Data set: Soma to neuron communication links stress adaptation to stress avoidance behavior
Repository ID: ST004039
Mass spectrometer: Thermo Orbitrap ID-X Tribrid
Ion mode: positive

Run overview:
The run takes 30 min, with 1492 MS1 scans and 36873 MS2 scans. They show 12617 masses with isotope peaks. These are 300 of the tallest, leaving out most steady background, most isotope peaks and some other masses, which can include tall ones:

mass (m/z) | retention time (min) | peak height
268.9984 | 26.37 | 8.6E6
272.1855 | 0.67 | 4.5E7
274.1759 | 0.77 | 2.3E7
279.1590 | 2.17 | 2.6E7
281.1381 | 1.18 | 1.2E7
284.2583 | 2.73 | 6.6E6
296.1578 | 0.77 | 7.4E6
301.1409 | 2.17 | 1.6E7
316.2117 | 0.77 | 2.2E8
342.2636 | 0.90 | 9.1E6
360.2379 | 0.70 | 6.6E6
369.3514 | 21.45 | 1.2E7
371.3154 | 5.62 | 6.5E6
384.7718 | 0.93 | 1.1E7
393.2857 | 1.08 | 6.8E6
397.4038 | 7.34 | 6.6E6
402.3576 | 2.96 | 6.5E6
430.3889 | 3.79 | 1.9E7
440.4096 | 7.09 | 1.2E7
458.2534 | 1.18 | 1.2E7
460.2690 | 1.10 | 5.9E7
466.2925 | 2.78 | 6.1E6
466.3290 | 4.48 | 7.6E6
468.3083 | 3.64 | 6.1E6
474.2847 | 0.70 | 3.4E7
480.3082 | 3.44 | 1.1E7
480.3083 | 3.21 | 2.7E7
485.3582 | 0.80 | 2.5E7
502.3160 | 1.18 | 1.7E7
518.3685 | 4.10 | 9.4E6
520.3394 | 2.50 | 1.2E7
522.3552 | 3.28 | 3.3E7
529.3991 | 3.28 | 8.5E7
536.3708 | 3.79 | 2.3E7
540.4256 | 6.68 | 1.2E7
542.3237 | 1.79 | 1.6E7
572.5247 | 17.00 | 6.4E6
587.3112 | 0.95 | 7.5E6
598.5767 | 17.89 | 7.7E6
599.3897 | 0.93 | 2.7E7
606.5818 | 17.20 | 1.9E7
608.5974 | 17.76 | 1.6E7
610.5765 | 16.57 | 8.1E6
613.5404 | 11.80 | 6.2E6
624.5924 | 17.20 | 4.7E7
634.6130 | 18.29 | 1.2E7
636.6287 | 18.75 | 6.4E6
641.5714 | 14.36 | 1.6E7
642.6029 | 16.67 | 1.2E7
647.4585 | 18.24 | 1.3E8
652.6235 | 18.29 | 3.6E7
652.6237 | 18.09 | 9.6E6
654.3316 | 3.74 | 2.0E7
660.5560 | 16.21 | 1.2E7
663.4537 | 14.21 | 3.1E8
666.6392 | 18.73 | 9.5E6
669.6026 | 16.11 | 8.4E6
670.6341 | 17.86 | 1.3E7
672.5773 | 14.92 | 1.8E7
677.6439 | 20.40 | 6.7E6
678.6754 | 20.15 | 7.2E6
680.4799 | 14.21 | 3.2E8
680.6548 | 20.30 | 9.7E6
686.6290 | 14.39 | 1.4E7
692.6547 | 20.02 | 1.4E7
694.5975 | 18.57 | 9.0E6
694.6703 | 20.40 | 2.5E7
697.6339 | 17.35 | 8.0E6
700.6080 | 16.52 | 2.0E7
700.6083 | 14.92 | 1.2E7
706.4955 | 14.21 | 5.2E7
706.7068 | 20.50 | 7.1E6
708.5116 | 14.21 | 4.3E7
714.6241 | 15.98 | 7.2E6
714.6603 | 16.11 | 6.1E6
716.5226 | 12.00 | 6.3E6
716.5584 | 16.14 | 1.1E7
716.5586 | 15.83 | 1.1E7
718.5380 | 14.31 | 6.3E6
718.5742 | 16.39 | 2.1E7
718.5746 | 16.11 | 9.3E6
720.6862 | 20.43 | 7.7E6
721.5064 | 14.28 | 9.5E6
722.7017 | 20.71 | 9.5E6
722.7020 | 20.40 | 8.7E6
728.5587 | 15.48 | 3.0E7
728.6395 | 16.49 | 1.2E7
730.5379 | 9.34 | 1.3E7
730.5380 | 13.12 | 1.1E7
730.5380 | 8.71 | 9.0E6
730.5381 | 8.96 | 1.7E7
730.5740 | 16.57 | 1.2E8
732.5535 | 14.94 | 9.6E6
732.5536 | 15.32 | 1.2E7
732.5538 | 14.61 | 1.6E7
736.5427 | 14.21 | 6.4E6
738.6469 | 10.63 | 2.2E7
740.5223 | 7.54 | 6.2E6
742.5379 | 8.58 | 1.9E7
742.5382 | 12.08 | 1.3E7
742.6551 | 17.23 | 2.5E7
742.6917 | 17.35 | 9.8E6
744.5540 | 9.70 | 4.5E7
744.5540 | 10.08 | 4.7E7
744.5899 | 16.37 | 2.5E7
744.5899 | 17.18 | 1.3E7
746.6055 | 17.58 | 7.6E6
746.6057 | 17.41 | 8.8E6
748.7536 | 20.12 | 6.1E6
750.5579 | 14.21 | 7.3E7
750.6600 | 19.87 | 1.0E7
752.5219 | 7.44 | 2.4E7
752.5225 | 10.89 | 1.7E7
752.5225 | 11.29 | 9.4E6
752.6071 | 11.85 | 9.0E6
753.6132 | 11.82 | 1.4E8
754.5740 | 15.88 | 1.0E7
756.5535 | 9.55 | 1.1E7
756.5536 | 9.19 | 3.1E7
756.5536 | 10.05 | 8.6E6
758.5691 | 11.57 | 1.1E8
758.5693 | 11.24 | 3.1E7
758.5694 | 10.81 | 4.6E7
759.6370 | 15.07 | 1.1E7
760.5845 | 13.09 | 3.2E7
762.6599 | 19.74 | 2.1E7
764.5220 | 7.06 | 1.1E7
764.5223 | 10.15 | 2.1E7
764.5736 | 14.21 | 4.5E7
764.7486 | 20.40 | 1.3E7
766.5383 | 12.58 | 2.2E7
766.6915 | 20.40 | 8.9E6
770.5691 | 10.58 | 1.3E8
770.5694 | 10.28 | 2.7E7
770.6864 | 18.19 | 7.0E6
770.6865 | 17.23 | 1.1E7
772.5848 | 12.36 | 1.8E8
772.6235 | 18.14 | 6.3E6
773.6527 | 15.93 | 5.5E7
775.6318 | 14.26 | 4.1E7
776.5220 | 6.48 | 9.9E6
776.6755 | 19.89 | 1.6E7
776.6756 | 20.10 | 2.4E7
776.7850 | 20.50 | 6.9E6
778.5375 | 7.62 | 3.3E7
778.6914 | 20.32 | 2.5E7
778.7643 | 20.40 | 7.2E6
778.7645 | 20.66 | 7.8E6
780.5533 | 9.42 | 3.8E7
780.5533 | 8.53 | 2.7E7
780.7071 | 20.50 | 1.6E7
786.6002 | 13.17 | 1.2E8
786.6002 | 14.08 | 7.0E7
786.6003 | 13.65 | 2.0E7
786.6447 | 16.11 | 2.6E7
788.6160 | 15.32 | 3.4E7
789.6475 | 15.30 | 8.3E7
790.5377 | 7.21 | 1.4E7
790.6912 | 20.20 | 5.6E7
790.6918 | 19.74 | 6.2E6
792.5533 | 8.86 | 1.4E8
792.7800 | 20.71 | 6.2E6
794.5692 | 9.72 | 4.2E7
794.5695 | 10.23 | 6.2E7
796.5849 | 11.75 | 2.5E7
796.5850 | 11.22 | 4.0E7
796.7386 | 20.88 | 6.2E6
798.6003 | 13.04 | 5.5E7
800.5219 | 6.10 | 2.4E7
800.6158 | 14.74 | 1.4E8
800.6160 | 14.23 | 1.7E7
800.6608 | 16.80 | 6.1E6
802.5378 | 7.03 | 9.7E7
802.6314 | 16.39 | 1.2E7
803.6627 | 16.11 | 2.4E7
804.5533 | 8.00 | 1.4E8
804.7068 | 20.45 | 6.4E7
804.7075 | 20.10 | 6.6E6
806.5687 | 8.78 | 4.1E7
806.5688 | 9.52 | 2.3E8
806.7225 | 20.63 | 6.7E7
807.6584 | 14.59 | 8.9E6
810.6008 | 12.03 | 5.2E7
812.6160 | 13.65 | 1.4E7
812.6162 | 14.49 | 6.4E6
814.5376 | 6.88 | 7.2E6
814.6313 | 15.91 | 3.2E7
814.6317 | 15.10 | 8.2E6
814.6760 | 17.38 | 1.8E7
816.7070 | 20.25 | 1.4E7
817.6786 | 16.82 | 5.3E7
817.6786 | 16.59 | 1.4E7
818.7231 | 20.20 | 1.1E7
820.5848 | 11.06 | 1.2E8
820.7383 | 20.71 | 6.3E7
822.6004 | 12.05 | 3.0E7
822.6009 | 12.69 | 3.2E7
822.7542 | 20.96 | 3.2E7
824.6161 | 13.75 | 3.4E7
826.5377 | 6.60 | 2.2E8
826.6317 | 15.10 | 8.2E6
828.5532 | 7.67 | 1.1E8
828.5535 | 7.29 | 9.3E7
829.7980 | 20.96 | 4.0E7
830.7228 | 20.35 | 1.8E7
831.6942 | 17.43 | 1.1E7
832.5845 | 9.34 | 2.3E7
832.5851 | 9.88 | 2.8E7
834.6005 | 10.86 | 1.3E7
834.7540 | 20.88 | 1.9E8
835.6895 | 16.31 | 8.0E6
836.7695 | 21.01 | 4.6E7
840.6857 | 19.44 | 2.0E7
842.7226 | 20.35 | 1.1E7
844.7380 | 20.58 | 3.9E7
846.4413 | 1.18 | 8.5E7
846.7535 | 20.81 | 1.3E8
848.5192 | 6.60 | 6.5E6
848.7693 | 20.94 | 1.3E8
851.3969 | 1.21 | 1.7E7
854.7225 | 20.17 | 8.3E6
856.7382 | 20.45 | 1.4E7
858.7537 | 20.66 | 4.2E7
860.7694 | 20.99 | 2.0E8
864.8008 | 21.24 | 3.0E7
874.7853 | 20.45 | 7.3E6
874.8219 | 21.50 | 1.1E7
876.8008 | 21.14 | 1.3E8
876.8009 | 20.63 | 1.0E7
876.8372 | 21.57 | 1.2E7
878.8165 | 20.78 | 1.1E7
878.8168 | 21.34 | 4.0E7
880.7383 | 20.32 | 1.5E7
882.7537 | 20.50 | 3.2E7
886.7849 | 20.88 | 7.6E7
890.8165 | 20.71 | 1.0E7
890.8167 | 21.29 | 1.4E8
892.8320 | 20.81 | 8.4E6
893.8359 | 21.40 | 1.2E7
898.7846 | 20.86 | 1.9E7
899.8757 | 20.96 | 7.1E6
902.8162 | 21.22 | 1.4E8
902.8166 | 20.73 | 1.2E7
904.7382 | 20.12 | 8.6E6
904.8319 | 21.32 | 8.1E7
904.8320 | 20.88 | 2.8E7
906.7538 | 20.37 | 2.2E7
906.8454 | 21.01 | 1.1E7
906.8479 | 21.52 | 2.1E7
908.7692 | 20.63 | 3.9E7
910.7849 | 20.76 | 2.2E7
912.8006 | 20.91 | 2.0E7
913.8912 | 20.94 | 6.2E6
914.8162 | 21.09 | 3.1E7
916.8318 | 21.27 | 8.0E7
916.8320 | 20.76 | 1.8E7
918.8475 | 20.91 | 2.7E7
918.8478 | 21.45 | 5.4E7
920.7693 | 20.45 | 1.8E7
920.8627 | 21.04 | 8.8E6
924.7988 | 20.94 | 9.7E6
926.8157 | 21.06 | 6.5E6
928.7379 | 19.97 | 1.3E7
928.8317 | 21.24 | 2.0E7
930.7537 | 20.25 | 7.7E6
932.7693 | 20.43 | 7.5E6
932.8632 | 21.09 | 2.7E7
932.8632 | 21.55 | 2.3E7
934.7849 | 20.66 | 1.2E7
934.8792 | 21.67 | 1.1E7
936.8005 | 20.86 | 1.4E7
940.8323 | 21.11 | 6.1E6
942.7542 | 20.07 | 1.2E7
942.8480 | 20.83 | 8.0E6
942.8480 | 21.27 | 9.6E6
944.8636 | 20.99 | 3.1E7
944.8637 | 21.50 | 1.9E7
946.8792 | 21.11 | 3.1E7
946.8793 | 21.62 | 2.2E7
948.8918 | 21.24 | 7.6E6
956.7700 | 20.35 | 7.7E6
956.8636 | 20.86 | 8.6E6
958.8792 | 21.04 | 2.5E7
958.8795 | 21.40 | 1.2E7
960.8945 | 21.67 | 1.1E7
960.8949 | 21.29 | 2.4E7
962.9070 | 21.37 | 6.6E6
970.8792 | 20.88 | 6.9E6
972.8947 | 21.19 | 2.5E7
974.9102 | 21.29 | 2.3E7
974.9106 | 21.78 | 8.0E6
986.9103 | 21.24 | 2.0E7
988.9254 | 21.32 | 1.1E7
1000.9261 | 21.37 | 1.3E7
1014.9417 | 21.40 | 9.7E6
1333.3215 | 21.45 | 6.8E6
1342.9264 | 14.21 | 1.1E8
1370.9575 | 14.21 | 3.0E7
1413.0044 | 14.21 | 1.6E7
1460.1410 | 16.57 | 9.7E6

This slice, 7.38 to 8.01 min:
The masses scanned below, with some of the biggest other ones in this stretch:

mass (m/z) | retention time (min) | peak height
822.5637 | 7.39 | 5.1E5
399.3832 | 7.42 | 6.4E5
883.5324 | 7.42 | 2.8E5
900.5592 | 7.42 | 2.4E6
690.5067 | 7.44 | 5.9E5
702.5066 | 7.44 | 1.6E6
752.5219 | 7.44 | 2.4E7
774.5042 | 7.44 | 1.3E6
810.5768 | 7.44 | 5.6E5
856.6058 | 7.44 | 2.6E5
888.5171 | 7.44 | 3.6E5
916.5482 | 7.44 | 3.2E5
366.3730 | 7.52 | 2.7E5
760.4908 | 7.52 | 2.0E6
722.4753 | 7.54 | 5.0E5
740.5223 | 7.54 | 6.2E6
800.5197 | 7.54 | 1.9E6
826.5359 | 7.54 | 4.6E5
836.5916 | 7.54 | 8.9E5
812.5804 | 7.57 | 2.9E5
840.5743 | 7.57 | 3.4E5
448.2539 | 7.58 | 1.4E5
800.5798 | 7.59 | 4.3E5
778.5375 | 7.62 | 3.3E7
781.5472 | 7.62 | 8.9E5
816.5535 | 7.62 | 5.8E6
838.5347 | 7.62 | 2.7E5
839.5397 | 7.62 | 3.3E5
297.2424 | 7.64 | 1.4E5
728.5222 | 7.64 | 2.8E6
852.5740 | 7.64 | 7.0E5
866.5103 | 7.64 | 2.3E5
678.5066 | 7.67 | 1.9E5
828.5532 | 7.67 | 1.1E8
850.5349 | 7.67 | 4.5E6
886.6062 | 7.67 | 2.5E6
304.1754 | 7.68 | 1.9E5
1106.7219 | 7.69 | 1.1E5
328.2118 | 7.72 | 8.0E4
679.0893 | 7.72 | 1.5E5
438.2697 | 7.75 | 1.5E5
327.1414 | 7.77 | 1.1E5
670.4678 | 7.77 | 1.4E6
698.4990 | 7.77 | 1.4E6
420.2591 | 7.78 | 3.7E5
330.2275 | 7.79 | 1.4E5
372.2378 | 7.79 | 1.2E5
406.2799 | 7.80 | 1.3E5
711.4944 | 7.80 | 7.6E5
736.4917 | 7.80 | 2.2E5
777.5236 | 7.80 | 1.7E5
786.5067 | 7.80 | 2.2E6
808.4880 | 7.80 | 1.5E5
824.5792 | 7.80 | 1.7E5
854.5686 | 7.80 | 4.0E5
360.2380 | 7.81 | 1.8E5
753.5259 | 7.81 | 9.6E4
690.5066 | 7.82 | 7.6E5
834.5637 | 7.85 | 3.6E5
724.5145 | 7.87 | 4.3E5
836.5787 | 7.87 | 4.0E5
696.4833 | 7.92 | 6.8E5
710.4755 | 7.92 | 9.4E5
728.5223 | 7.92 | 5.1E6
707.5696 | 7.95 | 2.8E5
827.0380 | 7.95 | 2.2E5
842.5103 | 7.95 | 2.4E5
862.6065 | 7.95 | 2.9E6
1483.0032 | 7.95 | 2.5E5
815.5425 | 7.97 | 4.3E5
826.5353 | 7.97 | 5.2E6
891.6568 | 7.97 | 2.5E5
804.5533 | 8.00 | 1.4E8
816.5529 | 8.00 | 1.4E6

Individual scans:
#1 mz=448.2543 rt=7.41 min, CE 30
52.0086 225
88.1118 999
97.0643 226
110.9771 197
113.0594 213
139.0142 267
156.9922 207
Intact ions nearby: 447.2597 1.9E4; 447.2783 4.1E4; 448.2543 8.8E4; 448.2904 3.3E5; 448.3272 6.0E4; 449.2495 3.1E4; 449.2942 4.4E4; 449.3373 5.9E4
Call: Small ions: 113.0594 C6H9O2+, 97.0643 C6H9O+, 88.1118 C5H14N+. The spectrum may be mixed.

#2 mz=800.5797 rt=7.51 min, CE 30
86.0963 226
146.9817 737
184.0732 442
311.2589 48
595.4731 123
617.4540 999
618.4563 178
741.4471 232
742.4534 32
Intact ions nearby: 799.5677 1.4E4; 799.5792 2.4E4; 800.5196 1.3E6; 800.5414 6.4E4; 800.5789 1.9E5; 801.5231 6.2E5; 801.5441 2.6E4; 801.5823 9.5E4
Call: The ion is C44H83NO9P+. Confidence 0.91. Class: Glycerophospholipids.
Peak formulas, by exact mass:
- 86.0963 C5H12N+
- 184.0732 C5H15NO4P+
- 617.4540 C34H66O7P+ (C10H17NO2 lost)

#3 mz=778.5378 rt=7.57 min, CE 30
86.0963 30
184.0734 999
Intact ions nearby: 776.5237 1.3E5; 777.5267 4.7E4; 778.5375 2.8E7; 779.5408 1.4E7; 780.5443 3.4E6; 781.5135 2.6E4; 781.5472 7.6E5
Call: Likely formula C44H76NO8P ([M+H]+, ion C44H77NO8P+). Confidence 0.97. Class: Glycerophospholipids.
Peak formulas, by exact mass:
- 184.0734 C5H15NO4P+

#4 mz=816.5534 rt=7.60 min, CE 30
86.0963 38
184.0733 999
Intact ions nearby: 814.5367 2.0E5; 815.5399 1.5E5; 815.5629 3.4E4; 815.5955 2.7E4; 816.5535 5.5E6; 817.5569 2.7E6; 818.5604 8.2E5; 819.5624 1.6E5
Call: Ion formula probably C47H79NO8P+.
Peak formulas, by exact mass:
- 184.0733 C5H15NO4P+

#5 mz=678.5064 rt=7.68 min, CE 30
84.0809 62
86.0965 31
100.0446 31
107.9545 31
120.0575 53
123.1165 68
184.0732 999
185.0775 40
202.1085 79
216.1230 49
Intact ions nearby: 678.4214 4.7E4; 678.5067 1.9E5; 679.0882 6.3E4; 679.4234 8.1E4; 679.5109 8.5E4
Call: PC 28:0, C36H72NO8P, [M+H]+; phosphatidylcholine by its class-specific fragments.
Peak formulas, by exact mass:
- 84.0809 C5H10N+
- 123.1165 C9H15+
- 184.0732 C5H15NO4P+
- 216.1230 C10H18NO4+

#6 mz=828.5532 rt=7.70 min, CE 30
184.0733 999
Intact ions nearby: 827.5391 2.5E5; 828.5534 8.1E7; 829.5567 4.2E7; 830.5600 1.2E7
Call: Likely formula C48H78NO8P ([M+H]+, ion C48H79NO8P+). Confidence 0.99. Class: Glycerophospholipids.
Peak formulas, by exact mass:
- 184.0733 C5H15NO4P+

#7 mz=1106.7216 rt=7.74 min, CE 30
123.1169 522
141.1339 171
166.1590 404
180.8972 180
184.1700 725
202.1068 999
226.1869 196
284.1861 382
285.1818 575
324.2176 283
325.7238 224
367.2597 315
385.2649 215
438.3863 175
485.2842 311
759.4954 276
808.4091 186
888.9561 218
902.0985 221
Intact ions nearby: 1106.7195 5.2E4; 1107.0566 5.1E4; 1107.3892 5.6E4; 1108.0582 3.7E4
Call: Small ions: 166.1590 C11H20N+, 123.1169 C9H15+. The spectrum may be mixed.

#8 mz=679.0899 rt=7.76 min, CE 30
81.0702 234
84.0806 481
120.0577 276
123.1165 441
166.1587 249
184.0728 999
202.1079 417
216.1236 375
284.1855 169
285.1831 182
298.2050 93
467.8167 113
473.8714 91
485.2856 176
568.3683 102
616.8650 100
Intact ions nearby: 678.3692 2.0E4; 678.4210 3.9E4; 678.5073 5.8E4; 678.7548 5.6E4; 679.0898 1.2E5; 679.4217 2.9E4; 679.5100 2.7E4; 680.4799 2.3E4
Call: Small ions: 166.1587 C11H20N+, 123.1165 C9H15+, 84.0806 C5H10N+, 81.0702 C6H9+. Often a marker: 84.0806 (lysine or pipecolate immonium); isomers are possible. The spectrum may be mixed.

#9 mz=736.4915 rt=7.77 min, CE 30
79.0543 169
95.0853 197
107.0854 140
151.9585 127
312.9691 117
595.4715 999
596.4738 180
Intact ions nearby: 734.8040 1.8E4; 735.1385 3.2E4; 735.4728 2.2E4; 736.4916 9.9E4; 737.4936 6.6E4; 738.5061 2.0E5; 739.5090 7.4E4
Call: PE 36:6, C41H70NO8P, [M+H]+; phosphatidylethanolamine by its class-specific fragments. Sum composition; the individual chains are not resolved.
Peak formulas, by exact mass:
- 79.0543 C6H7+
- 95.0853 C7H11+
- 107.0854 C8H11+
- 595.4715 C39H63O4+ (C2H8NO4P lost)

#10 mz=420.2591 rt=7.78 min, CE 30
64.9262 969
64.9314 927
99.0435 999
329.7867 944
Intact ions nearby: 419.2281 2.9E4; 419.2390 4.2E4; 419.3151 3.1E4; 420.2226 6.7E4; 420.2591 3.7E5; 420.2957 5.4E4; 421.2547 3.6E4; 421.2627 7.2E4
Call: Ion formula probably C20H38NO8+. Much of the strong signal is not assigned to this ion.

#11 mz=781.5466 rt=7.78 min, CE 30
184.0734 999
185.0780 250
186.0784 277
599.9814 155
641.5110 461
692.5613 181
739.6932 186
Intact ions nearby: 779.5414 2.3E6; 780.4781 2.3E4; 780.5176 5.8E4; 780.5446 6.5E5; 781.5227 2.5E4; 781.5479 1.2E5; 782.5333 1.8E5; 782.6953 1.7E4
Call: The ion is C43H78N2O8P+. Another ion of the same compound would help confirm this.

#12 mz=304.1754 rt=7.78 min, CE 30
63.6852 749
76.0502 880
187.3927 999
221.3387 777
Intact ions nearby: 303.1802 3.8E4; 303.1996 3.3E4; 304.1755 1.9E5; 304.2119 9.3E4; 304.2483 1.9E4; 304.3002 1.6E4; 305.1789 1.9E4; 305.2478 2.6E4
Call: Ion formula probably C14H26NO6+. Another ion of the same compound would help confirm this. Much of the strong signal is not assigned to this ion.

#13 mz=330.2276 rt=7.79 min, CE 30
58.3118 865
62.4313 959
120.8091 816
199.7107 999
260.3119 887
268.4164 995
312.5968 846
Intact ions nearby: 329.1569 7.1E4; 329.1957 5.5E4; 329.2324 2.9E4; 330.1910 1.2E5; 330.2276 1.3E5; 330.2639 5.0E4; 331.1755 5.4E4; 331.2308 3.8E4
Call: Ion formula probably C17H32NO5+. A better scan would help confirm this. Much of the strong signal is not assigned to this ion. The spectrum may be mixed.

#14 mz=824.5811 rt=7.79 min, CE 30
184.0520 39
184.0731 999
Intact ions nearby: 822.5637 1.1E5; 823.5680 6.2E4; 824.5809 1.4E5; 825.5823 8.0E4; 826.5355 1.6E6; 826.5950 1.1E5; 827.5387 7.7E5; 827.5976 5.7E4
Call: Probably PC 38:5;O, C46H82NO9P, as [M+H]+. Confidence 0.81.
Peak formulas, by exact mass:
- 184.0731 C5H15NO4P+

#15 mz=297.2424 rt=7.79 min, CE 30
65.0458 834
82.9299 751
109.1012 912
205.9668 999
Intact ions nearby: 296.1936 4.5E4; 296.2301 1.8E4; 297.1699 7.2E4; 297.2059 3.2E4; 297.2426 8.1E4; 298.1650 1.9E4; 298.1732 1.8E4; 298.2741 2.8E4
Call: Ion formula probably C18H33O3+. Much of the strong signal is not assigned to this ion. The spectrum may be mixed.

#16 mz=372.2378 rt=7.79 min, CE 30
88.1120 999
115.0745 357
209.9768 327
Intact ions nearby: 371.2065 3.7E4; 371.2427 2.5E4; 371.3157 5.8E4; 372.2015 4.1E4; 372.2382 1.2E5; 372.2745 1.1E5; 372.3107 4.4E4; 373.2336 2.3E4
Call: Ion formula probably C19H34NO6+. Confidence 0.54. The spectrum may be mixed.
Peak formulas, by exact mass:
- 88.1120 C5H14N+
- 115.0745 C6H11O2+

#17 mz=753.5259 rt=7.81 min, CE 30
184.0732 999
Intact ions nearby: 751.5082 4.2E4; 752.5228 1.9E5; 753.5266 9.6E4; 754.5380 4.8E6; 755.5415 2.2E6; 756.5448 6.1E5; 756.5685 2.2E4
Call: Probably PC 34:5, C42H74NO8P, as [M+H]+. The selected precursor is its M+1 isotope peak. Confidence 0.75.

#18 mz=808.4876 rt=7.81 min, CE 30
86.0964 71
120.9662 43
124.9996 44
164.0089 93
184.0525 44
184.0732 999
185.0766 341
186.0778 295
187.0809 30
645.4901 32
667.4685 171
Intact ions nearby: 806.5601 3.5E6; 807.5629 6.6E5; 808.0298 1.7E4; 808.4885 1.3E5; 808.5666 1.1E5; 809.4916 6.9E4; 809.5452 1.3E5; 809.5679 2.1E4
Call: The ion is C45H72NNaO8P+. Confidence 0.98. Class: Glycerophospholipids. Another ion of the same compound would help confirm this.
Peak formulas, by exact mass:
- 86.0964 C5H12N+
- 164.0089 C2H8NNaO4P+
- 667.4685 C43H64NaO4+ (C2H8NO4P lost)

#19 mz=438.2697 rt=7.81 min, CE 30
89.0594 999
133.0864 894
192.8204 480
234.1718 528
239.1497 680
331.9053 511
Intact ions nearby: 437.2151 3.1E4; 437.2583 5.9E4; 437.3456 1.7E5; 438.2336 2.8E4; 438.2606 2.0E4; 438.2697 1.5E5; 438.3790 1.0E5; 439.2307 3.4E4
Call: Ion formula probably C20H40NO9+. The call may need more than this one scan.

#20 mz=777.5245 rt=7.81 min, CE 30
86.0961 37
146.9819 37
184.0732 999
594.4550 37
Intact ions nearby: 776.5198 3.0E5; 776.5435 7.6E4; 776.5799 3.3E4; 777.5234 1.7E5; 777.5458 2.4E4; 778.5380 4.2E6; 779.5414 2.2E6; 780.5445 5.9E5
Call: Ion formula probably C42H76NNaO8P+. The selected precursor is its M+1 isotope peak. Confidence 0.66.

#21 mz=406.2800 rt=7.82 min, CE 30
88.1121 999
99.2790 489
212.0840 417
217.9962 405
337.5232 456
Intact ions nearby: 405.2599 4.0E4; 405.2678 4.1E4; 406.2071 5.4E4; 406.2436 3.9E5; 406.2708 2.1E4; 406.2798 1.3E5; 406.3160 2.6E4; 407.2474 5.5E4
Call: Ion formula probably C20H40NO7+. Another ion of the same compound would help confirm this. The spectrum may be mixed.

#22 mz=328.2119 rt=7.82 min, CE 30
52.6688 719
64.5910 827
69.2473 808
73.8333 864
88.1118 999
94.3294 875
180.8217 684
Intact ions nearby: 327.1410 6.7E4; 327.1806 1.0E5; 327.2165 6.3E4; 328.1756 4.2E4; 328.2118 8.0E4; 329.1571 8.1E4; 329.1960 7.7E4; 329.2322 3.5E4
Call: Ion formula probably C17H30NO5+. A better scan would help confirm this. Much of the strong signal is not assigned to this ion. The spectrum may be mixed.

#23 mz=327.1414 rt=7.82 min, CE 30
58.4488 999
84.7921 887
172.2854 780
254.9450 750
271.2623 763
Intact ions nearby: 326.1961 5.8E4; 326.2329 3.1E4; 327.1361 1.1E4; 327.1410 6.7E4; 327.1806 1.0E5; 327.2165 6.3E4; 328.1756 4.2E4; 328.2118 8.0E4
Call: Ion formula probably C14H24NaO7+. Another ion of the same compound would help confirm this. Much of the strong signal is not assigned to this ion. The spectrum may be mixed.

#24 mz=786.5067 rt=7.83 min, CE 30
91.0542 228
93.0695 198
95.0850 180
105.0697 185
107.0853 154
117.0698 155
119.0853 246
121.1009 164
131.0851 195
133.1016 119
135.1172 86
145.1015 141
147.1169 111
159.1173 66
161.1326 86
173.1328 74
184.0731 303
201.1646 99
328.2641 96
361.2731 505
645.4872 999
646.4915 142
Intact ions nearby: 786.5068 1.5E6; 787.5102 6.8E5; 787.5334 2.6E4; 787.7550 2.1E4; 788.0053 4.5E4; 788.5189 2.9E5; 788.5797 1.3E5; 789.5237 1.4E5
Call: The ion is C45H73NO8P+. Confidence 1.00. Class: Glycerophospholipids.
Peak formulas, by exact mass:
- 91.0542 C7H7+
- 93.0695 C7H9+
- 95.0850 C7H11+
- 105.0697 C8H9+
- 107.0853 C8H11+
- 117.0698 C9H9+
- 119.0853 C9H11+
- 121.1009 C9H13+
- 131.0851 C10H11+
- 133.1016 C10H13+
- 135.1172 C10H15+
- 145.1015 C11H13+
- 147.1169 C11H15+
- 159.1173 C12H15+
- 161.1326 C12H17+
- 173.1328 C13H17+
- 184.0731 C5H15NO4P+
- 361.2731 C23H37O3+
- 645.4872 C43H65O4+ (C2H8NO4P lost)

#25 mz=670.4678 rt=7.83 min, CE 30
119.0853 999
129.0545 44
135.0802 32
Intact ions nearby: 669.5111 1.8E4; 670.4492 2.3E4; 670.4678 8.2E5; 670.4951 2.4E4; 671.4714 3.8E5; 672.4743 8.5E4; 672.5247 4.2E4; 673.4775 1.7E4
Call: Ion formula probably C40H64NO7+. Confidence 0.77.
Peak formulas, by exact mass:
- 119.0853 C9H11+
- 129.0545 C6H9O3+

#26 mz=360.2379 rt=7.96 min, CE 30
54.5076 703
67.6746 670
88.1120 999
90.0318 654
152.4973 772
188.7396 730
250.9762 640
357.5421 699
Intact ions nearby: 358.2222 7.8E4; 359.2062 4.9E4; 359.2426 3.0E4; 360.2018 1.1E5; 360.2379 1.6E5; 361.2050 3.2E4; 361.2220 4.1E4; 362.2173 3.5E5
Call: Ion formula probably C18H34NO6+. A better scan would help confirm this. Much of the strong signal is not assigned to this ion.

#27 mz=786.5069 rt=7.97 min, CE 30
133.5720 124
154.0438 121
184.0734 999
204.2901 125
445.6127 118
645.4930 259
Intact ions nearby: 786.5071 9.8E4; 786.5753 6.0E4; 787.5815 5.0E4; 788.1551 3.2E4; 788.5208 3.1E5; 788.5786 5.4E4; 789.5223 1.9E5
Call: Ion formula probably C45H73NO8P+. Confidence 0.82. Class: Glycerophospholipids.
Peak formulas, by exact mass:
- 184.0734 C5H15NO4P+

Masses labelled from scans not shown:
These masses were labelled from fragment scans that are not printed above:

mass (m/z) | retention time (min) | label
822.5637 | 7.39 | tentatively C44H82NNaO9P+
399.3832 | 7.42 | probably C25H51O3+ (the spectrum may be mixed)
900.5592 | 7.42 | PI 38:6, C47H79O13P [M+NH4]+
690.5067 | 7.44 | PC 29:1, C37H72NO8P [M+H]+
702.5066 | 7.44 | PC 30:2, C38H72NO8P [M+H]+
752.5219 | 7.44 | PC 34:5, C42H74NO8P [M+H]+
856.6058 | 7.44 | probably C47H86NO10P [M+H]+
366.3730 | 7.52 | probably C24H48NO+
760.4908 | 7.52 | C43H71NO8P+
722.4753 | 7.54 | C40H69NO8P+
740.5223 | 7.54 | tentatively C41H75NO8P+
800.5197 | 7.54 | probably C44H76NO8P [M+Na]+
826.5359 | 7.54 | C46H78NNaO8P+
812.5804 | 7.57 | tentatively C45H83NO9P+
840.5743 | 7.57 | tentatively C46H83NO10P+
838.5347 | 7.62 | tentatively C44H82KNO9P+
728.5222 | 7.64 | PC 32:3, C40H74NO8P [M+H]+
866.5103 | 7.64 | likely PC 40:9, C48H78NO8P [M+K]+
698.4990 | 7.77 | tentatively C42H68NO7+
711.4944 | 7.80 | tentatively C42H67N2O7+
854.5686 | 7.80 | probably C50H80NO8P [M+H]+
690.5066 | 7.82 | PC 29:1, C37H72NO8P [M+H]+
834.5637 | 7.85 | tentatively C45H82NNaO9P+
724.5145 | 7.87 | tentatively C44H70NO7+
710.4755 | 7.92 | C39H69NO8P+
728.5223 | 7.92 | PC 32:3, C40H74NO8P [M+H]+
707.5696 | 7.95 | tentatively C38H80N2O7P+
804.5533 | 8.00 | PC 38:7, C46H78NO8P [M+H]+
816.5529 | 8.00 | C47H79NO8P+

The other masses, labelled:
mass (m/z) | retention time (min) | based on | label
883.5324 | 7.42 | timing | probably [M+H]+ of the molecule that gives 900.5592 (PI 38:6)
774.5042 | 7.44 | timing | probably [M+Na]+ of the molecule that gives 752.5219 (PC 34:5)
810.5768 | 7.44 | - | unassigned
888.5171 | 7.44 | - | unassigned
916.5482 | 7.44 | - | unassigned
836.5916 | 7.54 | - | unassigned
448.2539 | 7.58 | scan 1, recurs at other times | unassigned (perhaps background, or a peak's tail)
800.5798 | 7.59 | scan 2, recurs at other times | C44H83NO9P+ (perhaps background, or a peak's tail)
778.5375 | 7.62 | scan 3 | probably C44H76NO8P [M+H]+
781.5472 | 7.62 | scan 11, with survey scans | probably an isotope peak of 778.5375, and not the ion that its scan alone suggests
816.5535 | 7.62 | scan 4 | tentatively C47H79NO8P+
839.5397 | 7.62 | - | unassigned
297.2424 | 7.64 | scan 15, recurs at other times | tentatively C18H33O3+ (the spectrum may be mixed) (perhaps background, or a peak's tail)
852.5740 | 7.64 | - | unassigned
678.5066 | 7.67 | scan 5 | PC 28:0, C36H72NO8P [M+H]+
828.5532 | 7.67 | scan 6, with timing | probably [M+H]+ of the molecule that gives 866.5103 (likely PC 40:9)
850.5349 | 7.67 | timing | probably [M+Na]+ of the molecule that gives 866.5103 (likely PC 40:9)
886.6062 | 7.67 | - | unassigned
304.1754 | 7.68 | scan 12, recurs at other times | tentatively C14H26NO6+ (the spectrum may be mixed) (perhaps background, or a peak's tail)
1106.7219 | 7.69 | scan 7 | unassigned
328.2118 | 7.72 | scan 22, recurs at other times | tentatively C17H30NO5+ (the spectrum may be mixed) (perhaps background, or a peak's tail)
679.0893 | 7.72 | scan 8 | unassigned
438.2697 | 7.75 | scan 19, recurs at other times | tentatively C20H40NO9+ (perhaps background, or a peak's tail)
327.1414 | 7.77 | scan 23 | tentatively C14H24NaO7+ (the spectrum may be mixed)
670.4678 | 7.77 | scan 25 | tentatively C40H64NO7+
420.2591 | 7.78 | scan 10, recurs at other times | tentatively C20H38NO8+ (the spectrum may be mixed) (perhaps background, or a peak's tail)
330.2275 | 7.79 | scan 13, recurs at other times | tentatively C17H32NO5+ (the spectrum may be mixed) (perhaps background, or a peak's tail)
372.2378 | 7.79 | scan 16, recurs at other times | tentatively C19H34NO6+ (the spectrum may be mixed) (perhaps background, or a peak's tail)
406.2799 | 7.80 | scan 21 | tentatively C20H40NO7+ (the spectrum may be mixed)
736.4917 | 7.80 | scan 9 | PE 36:6, C41H70NO8P [M+H]+
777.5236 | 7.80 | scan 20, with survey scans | probably an isotope peak of 776.5200
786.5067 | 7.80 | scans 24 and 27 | C45H73NO8P+
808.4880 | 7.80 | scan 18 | probably C45H72NNaO8P+
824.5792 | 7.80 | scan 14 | likely PC 38:5;O, C46H82NO9P [M+H]+
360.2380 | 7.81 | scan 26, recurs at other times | tentatively C18H34NO6+ (the spectrum may be mixed) (perhaps background, or a peak's tail)
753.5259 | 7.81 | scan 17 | perhaps an isotope peak of C42H75NO8P+
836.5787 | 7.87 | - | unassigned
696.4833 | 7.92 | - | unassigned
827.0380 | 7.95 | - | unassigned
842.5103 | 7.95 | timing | probably [M+K]+ of the molecule that gives 804.5533 (PC 38:7)
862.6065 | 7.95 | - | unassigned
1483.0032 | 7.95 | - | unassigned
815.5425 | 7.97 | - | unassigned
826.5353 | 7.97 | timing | probably [M+Na]+ of the molecule that gives 804.5533 (PC 38:7)
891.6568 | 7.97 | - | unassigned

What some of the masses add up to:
- At 7.42 min, 2 masses probably come from one molecule, PI 38:6 (C47H79O13P): 900.5592 [M+NH4]+ and 883.5324 [M+H]+.
- At 7.44 min, 2 masses probably come from one molecule, PC 34:5 (C42H74NO8P): 752.5219 [M+H]+ and 774.5042 [M+Na]+.
- At 7.64 min, 3 masses probably come from one molecule, likely PC 40:9 (C48H78NO8P): 866.5103 [M+K]+, 828.5532 [M+H]+ and 850.5349 [M+Na]+.
- At 8.00 min, 3 masses probably come from one molecule, PC 38:7 (C46H78NO8P): 804.5533 [M+H]+, 826.5353 [M+Na]+ and 842.5103 [M+K]+.